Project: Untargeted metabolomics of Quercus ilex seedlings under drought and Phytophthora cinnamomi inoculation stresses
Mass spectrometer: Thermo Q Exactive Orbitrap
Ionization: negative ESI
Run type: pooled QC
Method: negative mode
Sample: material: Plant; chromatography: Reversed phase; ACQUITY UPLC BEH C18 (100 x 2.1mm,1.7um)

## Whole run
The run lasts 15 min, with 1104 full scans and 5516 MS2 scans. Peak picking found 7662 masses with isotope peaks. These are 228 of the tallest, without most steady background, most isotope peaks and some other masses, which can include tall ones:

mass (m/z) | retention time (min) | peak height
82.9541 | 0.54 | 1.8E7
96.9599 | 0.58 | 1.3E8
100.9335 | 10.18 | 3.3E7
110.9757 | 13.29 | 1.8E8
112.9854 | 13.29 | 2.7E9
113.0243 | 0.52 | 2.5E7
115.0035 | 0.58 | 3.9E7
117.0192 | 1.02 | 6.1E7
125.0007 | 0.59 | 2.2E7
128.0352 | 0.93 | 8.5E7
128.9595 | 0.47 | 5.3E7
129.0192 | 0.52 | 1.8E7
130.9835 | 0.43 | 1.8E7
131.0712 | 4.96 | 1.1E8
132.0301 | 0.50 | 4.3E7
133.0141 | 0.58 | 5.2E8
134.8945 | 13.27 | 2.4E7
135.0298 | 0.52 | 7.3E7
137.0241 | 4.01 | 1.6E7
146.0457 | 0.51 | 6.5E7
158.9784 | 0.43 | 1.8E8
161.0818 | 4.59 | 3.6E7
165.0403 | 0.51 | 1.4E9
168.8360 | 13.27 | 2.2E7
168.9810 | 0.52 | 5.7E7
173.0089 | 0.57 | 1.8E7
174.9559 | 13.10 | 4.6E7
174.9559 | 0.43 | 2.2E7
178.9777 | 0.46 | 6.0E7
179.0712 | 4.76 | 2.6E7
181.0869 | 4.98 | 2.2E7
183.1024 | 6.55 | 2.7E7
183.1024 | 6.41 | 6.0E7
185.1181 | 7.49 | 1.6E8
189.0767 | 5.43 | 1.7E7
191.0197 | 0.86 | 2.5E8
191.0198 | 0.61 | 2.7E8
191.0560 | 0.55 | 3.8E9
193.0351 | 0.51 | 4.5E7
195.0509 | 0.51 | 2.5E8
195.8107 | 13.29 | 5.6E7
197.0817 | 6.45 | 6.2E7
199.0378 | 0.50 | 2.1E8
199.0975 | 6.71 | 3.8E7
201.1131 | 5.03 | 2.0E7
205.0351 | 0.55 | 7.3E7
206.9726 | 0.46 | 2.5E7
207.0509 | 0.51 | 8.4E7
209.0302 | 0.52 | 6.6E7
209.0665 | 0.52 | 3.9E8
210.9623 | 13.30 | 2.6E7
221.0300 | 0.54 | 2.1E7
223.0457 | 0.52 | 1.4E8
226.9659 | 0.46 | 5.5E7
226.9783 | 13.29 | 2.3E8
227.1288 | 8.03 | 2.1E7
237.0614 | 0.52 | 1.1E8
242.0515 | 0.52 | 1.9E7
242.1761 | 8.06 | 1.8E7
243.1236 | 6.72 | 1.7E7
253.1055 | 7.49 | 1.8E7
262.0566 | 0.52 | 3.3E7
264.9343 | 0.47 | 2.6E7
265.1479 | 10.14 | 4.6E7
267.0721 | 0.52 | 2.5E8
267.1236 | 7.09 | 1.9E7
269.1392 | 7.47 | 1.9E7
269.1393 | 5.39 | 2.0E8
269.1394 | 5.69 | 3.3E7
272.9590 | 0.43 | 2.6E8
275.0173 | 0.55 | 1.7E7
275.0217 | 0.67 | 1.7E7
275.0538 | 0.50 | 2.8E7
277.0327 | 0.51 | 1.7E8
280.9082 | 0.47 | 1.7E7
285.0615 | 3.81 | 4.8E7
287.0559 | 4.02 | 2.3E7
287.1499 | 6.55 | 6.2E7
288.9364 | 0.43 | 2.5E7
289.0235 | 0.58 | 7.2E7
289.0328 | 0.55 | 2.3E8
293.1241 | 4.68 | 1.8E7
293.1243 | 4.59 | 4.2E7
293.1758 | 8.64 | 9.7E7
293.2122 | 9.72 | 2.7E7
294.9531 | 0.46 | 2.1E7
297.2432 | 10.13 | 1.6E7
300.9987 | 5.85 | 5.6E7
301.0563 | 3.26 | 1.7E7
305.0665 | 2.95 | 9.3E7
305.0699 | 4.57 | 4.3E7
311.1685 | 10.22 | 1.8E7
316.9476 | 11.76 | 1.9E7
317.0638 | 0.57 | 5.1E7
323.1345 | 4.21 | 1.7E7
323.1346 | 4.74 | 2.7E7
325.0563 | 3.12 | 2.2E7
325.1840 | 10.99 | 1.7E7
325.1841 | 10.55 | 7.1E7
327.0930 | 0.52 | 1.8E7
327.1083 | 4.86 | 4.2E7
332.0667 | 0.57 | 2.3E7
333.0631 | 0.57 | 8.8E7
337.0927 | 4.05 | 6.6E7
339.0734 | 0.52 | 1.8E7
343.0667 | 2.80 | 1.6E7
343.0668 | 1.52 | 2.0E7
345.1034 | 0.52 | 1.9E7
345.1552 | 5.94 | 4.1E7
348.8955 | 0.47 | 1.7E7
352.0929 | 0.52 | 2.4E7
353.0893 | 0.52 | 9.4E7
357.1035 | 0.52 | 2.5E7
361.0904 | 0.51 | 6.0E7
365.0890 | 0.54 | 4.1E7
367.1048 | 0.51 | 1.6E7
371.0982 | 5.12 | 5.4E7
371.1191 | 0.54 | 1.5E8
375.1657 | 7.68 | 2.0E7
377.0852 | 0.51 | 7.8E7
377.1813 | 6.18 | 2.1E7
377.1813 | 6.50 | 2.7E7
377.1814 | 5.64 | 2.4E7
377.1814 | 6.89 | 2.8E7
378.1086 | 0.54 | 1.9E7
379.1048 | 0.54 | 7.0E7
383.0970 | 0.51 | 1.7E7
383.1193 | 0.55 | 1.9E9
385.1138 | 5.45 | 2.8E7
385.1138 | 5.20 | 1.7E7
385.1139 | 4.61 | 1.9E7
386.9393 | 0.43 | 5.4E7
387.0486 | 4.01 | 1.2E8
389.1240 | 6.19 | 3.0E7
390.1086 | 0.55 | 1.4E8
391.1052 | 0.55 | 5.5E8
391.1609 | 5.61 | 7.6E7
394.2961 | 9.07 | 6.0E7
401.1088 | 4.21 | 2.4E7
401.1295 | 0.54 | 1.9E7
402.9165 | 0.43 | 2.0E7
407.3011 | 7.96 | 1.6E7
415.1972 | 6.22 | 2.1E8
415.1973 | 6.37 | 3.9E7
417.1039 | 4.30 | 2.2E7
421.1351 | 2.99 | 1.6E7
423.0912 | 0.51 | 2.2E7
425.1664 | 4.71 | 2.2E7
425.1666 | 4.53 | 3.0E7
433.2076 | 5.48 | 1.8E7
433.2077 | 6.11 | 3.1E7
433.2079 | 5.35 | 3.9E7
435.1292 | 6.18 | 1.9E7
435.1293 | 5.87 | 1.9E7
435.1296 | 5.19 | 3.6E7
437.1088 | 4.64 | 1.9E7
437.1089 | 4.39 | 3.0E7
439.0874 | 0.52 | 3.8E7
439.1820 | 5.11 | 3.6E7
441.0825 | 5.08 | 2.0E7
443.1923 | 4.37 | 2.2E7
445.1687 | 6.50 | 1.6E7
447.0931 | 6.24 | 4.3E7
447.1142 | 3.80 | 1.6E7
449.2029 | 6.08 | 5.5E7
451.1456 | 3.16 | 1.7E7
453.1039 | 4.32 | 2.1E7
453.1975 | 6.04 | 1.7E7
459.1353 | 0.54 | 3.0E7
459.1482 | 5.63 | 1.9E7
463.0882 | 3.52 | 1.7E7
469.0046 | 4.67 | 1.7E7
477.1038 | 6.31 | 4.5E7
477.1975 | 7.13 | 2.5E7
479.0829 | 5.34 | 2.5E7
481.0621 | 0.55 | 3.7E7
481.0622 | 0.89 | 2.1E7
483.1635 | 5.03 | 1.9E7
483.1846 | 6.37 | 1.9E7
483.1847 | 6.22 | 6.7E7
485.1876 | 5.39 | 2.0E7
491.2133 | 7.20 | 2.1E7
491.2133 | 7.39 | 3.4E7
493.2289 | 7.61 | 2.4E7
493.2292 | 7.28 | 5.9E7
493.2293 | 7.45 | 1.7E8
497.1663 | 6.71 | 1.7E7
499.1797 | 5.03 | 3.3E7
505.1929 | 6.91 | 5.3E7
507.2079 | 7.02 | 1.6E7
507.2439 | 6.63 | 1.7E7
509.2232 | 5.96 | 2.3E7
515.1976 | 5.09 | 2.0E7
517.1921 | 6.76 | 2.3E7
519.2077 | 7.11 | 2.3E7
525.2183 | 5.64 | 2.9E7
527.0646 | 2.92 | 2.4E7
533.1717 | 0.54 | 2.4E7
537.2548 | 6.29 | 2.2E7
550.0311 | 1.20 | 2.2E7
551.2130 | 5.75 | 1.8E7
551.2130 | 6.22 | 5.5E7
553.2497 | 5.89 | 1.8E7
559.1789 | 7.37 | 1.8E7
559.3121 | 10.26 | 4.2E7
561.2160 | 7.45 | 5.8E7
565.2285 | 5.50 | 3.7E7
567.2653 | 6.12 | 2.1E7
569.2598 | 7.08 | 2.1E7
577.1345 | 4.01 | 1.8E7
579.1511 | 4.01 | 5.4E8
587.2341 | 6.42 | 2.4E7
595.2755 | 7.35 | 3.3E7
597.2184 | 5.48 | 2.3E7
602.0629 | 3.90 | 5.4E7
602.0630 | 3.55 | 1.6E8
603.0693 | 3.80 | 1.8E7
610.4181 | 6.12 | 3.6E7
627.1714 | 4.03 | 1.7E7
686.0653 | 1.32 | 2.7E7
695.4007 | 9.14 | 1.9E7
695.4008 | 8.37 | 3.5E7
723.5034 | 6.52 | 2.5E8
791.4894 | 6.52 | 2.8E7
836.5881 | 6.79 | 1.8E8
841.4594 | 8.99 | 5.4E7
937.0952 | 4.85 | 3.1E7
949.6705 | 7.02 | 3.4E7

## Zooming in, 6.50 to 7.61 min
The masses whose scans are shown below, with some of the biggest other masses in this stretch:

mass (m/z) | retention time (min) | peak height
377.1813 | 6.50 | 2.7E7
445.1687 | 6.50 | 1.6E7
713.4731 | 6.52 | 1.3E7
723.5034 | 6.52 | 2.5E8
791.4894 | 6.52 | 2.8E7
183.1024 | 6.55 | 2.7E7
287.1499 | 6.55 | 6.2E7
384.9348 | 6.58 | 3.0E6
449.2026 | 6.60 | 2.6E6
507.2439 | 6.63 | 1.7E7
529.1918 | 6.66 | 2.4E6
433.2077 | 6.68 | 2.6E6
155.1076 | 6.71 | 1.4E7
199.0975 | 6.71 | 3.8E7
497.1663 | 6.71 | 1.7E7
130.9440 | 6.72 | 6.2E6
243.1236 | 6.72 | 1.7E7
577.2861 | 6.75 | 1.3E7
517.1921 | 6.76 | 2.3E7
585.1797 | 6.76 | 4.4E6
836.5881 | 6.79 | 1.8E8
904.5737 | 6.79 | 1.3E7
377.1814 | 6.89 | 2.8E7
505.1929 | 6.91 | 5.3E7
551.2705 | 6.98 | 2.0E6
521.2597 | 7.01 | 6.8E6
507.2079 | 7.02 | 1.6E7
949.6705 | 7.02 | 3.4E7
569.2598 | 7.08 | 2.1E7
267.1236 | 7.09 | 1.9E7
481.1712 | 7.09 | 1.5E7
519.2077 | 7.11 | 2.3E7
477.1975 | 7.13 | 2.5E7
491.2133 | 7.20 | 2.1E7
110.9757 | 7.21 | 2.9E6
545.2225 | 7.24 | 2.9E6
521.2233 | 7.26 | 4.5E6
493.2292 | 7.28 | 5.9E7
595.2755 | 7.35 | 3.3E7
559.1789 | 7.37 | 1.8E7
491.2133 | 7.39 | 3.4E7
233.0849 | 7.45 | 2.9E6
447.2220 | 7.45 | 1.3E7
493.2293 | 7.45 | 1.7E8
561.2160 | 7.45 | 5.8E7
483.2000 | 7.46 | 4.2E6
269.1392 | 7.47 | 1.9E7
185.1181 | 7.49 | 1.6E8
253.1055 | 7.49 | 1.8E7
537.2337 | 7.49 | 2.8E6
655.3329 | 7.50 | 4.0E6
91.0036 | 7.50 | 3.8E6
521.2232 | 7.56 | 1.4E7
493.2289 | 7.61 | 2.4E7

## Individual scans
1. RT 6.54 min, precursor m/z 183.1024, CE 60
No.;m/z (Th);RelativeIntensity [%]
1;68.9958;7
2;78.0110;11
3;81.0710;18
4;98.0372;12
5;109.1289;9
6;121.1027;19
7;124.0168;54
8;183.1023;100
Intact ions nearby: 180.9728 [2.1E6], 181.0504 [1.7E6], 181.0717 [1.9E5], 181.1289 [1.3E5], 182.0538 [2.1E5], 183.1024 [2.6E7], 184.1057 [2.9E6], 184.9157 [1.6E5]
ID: Composition C10H15O3-; not identified further.

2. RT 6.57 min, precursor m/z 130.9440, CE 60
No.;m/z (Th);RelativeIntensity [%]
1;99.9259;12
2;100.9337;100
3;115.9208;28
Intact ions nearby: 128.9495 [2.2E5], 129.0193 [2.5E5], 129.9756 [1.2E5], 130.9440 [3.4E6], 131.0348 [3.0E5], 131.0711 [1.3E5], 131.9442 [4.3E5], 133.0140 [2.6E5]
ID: Reads as inorganic or metal-containing ion.

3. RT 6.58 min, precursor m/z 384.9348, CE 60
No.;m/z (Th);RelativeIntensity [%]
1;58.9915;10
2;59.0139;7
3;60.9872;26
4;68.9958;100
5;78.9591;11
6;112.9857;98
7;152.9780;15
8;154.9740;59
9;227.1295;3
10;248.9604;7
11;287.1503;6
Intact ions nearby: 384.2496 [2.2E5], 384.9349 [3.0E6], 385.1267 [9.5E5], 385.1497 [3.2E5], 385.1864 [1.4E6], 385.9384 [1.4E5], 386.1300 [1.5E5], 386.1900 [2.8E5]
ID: Reads as inorganic or metal-containing ion.

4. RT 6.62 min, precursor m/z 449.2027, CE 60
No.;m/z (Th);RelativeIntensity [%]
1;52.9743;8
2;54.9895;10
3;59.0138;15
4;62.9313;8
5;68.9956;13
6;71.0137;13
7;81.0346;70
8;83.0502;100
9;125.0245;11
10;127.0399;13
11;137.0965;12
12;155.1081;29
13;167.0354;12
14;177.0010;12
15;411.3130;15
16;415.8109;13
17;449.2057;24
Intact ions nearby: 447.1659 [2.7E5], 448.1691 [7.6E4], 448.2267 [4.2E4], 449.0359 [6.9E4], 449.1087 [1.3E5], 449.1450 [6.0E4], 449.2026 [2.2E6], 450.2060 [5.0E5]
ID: Best ion formula, uncertain: C20H33O11-. This scan alone may not settle the call.
Fragment ions:
  59.0138 C2H3O2-
  71.0137 C3H3O2-
  81.0346 C5H5O-
  83.0502 C5H7O-
  125.0245 C6H5O3-
  127.0399 C6H7O3-
  137.0965 C9H13O-
  155.1081 C9H15O2-
  167.0354 C8H7O4-
  449.2057 C20H33O11- precursor

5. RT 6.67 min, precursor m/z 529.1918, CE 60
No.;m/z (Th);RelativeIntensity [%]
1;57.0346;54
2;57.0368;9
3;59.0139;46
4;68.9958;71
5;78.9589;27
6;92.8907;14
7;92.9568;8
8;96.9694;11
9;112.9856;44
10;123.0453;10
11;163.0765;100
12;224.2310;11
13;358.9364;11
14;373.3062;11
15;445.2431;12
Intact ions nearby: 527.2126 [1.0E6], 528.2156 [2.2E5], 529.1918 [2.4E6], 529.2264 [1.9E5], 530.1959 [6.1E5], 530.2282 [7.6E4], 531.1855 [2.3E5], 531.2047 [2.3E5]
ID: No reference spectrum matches. Formula: undetermined. Low-mass fragments fit 123.0453 C7H7O2-, 59.0139 C2H3O2-, 57.0346 C3H5O-.

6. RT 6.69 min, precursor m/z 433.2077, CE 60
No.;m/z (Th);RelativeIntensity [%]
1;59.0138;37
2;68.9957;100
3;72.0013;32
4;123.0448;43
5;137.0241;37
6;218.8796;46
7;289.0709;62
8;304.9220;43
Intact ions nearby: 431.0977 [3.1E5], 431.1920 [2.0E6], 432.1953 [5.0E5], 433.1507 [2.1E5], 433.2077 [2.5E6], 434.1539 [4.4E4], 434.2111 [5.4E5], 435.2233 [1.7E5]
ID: Best ion formula, uncertain: C20H33O10-. Another ion of the same compound would help confirm this. Much of the strong signal is not assigned to this ion.

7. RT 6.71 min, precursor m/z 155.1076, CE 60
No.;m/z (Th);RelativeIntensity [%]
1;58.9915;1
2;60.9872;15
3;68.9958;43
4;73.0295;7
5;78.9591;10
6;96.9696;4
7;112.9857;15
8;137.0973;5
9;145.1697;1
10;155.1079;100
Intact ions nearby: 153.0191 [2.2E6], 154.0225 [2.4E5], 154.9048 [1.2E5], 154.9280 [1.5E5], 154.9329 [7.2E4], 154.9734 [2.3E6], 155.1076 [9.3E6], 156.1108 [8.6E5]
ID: Ion C9H15O2-, likely [M-H]- of C9H16O2; structure open.

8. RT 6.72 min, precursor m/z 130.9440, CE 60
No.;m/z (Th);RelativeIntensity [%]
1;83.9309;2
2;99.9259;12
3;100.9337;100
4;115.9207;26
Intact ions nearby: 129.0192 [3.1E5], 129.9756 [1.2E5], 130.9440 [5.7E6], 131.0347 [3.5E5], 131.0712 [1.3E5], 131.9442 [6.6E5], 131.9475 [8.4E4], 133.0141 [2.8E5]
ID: Reads as inorganic or metal-containing ion.

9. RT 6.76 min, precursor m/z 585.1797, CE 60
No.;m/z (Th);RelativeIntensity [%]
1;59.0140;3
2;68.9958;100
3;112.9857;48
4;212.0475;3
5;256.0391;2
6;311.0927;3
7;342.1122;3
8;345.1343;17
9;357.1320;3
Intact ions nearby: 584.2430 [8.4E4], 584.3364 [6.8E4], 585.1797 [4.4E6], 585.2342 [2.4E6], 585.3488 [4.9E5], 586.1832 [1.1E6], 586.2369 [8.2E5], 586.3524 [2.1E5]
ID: Best ion formula, uncertain: C24H34NaO15-. Another ion of the same compound would help confirm this.
Fragment ions:
  68.9958 CH2NaO2-
  112.9857 C2H2NaO4-
  345.1343 C19H21O6-

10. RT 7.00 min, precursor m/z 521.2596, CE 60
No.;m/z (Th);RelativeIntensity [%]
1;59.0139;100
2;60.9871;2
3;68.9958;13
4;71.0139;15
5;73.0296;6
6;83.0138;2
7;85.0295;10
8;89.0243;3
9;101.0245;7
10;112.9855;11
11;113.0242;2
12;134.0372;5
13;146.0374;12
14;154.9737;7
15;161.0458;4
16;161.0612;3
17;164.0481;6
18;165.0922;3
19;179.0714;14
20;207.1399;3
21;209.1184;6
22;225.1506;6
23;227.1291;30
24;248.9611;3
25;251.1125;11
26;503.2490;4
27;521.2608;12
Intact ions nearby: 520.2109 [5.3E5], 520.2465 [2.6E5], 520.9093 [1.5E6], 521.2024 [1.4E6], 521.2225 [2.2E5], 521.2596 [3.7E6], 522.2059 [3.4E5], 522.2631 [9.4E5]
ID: Ion C24H41O12-, likely [M-H]- of C24H42O12; structure open. This scan alone may not settle the call.
Fragment ions:
  59.0139 C2H3O2-
  71.0139 C3H3O2-
  73.0296 C3H5O2-
  85.0295 C4H5O2-
  101.0245 C4H5O3-
  146.0374 C9H6O2-•
  161.0458 C6H9O5-
  179.0714 C10H11O3-
  209.1184 C12H17O3-
  225.1506 C13H21O3-
  227.1291 C12H19O4-
  503.2490 C24H39O11- loss of H2O
  521.2608 C24H41O12- precursor

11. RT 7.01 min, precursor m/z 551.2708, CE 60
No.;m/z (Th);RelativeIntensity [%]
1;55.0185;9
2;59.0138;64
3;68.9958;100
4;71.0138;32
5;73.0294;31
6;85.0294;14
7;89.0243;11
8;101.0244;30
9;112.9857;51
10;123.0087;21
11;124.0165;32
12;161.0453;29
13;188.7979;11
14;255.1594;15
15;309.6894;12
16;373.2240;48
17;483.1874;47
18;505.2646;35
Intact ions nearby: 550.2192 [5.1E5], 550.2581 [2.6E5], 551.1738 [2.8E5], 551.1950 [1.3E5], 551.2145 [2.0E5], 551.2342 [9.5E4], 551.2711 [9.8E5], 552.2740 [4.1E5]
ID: Composition C25H43O13-; not identified further.
Fragment ions:
  55.0185 C3H3O-
  59.0138 C2H3O2-
  71.0138 C3H3O2-
  73.0294 C3H5O2-
  85.0294 C4H5O2-
  89.0243 C3H5O3-
  101.0244 C4H5O3-
  124.0165 C6H4O3-•
  161.0453 C6H9O5-
  255.1594 C14H23O4-
  373.2240 C19H33O7- loss of C6H10O6
  505.2646 C24H41O11- loss of CH2O2

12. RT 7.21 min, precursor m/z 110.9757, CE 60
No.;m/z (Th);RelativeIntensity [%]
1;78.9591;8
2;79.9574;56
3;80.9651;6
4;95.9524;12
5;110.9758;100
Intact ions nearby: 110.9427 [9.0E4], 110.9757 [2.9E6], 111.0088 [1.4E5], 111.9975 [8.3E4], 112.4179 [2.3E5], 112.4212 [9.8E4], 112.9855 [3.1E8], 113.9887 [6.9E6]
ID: Likely Methyl bisulfate, COS(=O)(=O)O (CH4O4S, [M-H]-). Likely class: Organic sulfuric acids and derivatives.
Candidates for CH4O4S [M-H]-, with the chance of each:
  Methyl bisulfate, COS(=O)(=O)O 81%
  not listed 19%
Fragment ions:
  80.9651 HO3S- loss of CH2O
  110.9758 CH3O4S- precursor

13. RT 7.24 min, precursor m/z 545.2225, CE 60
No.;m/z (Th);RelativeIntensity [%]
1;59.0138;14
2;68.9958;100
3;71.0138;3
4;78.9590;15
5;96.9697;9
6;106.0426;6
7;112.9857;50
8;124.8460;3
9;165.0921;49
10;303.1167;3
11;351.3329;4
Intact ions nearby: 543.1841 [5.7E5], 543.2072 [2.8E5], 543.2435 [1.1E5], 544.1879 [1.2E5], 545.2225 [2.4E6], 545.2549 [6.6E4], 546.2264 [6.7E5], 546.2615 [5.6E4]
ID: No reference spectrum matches. Formula: undetermined. Low-mass fragments fit 165.0921 C10H13O2-, 59.0138 C2H3O2-.

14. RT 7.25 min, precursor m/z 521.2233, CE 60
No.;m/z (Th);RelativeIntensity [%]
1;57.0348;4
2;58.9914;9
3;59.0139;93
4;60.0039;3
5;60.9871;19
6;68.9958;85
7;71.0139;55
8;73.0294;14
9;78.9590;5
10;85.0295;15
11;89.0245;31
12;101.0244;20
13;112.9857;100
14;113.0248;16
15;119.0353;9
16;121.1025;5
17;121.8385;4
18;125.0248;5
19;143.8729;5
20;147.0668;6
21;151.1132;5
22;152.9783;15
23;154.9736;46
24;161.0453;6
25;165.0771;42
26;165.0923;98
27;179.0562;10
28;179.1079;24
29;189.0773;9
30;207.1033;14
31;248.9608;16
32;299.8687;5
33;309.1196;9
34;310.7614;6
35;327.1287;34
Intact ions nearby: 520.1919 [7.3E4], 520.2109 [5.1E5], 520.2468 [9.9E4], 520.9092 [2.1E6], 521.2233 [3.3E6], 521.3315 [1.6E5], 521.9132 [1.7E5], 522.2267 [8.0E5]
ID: Composition C23H37O13-; not identified further.
Fragment ions:
  59.0139 C2H3O2-
  71.0139 C3H3O2-
  73.0294 C3H5O2-
  85.0295 C4H5O2-
  89.0245 C3H5O3-
  101.0244 C4H5O3-
  113.0248 C5H5O3-
  119.0353 C4H7O4-
  121.1025 C9H13-
  125.0248 C6H5O3-
  147.0668 C6H11O4-
  151.1132 C10H15O-
  161.0453 C6H9O5-
  165.0771 C6H13O5-
  165.0923 C10H13O2-
  179.0562 C6H11O6-
  179.1079 C11H15O2-
  189.0773 C8H13O5-
  207.1033 C12H15O3-
  309.1196 C12H21O9-

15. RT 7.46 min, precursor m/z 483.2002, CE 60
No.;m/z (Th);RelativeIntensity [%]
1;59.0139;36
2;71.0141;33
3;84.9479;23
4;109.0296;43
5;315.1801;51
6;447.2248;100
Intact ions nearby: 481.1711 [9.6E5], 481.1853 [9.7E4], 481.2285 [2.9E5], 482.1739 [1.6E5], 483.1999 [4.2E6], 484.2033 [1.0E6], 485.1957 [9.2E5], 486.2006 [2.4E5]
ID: Ion C21H36ClO10-, likely [M+Cl]- of C21H36O10; structure open. Likely class: Prenol lipids. Another ion of the same compound would help confirm this.
Fragment ions:
  59.0139 C2H3O2-
  71.0141 C3H3O2-
  109.0296 C6H5O2-
  447.2248 C21H35O10- loss of HCl

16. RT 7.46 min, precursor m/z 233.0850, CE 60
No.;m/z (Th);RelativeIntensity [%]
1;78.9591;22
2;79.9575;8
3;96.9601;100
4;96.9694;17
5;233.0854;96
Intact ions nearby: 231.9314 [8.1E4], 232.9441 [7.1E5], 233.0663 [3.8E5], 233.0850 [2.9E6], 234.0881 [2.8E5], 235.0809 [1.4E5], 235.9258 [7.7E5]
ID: Ion C10H17O4S-, likely [M-H]- of C10H18O4S; structure open.
Fragment ions:
  96.9601 HO4S- loss of C10H16
  233.0854 C10H17O4S- precursor

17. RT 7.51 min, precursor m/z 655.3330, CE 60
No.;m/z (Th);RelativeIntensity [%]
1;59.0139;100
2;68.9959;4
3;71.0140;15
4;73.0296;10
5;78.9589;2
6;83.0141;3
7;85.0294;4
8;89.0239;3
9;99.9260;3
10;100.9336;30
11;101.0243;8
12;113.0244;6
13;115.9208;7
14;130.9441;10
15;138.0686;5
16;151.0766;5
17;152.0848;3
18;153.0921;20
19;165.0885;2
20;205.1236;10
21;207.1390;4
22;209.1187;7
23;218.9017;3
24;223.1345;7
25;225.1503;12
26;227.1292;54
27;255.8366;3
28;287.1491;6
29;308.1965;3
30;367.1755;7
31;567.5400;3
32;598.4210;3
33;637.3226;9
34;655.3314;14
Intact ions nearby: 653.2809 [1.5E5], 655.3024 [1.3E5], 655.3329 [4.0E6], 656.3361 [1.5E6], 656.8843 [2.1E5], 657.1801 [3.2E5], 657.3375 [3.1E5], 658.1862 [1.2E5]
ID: Best ion formula, uncertain: C33H51O13-.
Fragment ions:
  59.0139 C2H3O2-
  71.0140 C3H3O2-
  73.0296 C3H5O2-
  101.0243 C4H5O3-
  113.0244 C5H5O3-
  151.0766 C9H11O2-
  153.0921 C9H13O2-
  205.1236 C13H17O2-
  209.1187 C12H17O3-
  223.1345 C13H19O3-
  225.1503 C13H21O3-
  227.1292 C12H19O4-
  367.1755 C19H27O7-
  637.3226 C33H49O12- loss of H2O
  655.3314 C33H51O13- precursor

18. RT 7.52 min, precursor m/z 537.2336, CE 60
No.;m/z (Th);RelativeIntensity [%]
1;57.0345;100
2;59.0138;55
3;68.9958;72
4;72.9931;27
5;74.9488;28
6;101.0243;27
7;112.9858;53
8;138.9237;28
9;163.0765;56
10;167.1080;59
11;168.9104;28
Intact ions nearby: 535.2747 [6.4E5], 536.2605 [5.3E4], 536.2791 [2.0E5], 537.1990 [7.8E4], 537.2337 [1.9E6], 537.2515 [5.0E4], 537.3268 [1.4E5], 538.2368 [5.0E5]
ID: Best ion formula, uncertain: C27H37O11-. This scan alone may not settle the call.
Fragment ions:
  57.0345 C3H5O-
  59.0138 C2H3O2-
  72.9931 C2HO3-
  101.0243 C4H5O3-
  163.0765 C10H11O2-
  167.1080 C10H15O2-

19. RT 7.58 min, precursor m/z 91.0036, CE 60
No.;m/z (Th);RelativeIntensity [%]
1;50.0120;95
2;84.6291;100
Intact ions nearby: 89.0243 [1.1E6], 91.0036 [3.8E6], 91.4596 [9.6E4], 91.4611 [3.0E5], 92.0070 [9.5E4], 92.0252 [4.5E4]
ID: Best ion formula, uncertain: C2H3O4-. This scan alone may not settle the call.

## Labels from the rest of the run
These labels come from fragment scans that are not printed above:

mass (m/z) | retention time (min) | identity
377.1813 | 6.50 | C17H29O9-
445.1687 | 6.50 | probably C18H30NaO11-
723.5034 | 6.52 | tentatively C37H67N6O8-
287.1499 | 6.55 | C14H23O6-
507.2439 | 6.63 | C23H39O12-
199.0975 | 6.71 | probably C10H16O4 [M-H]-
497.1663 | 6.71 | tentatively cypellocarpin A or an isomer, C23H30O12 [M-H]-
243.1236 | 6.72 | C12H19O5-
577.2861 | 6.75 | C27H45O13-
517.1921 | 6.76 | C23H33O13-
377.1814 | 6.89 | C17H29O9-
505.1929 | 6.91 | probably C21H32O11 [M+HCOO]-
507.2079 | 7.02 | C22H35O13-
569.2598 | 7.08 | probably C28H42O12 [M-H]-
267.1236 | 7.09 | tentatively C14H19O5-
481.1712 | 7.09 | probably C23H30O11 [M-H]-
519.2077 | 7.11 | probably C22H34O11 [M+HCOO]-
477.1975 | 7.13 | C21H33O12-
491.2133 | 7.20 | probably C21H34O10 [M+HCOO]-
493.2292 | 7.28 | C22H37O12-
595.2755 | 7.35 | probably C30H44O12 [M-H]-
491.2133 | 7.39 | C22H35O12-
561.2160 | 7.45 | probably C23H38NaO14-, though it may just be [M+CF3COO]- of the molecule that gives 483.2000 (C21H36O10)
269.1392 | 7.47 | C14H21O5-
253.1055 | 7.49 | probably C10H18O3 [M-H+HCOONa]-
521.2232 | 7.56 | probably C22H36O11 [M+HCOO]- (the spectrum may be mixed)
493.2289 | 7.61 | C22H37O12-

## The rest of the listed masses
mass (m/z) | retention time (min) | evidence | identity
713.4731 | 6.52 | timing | probably [M+Cl]- of the molecule that gives 723.5034 (tentatively C36H66N6O6)
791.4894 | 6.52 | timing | probably [M+HCOO+HCOONa]- of the molecule that gives 723.5034 (tentatively C36H66N6O6)
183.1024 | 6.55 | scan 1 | probably C10H15O3-
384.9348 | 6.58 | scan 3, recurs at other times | probably an inorganic or metal-containing ion (perhaps background, or a peak's tail)
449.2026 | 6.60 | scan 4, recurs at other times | tentatively C20H33O11- (perhaps background, or a peak's tail)
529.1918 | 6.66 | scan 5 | unknown
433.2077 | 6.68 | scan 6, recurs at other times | tentatively C20H33O10- (the spectrum may be mixed) (perhaps background, or a peak's tail)
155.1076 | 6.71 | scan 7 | probably C9H16O2 [M-H]-
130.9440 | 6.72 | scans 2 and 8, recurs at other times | probably an inorganic or metal-containing ion (perhaps background, or a peak's tail)
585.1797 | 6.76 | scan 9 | tentatively C24H34NaO15-
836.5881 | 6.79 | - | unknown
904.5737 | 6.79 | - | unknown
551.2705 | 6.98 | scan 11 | C25H43O13-
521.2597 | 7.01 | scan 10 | probably C24H42O12 [M-H]-
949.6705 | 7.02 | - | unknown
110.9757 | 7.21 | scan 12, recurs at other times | likely Methyl bisulfate, CH4O4S [M-H]- (perhaps background, or a peak's tail)
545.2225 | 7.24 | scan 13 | unknown
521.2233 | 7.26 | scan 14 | C23H37O13-
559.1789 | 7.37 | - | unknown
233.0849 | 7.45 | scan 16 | probably C10H18O4S [M-H]-
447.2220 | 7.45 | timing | probably [M-H]- of the molecule that gives 483.2000 (C21H36O10)
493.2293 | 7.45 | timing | probably [M+HCOO]- of the molecule that gives 483.2000 (C21H36O10)
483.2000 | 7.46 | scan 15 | probably C21H36O10 [M+Cl]-
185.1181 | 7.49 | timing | probably [M-H]- of the molecule that gives 253.1055 (C10H18O3)
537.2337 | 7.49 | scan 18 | tentatively C27H37O11-
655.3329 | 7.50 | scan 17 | tentatively C33H51O13-
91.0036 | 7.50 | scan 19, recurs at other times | tentatively C2H3O4- (perhaps background, or a peak's tail)

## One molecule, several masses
- At 6.52 min, 3 masses probably come from one molecule, C36H66N6O6: 723.5034 [M+HCOO]-, 713.4731 [M+Cl]- and 791.4894 [M+HCOO+HCOONa]-.
- At 7.46 min, 3 masses probably come from one molecule, C21H36O10: 483.2000 [M+Cl]-, 447.2220 [M-H]- and 493.2293 [M+HCOO]-.
- At 7.49 min, 2 masses probably come from one molecule, C10H18O3: 253.1055 [M-H+HCOONa]- and 185.1181 [M-H]-.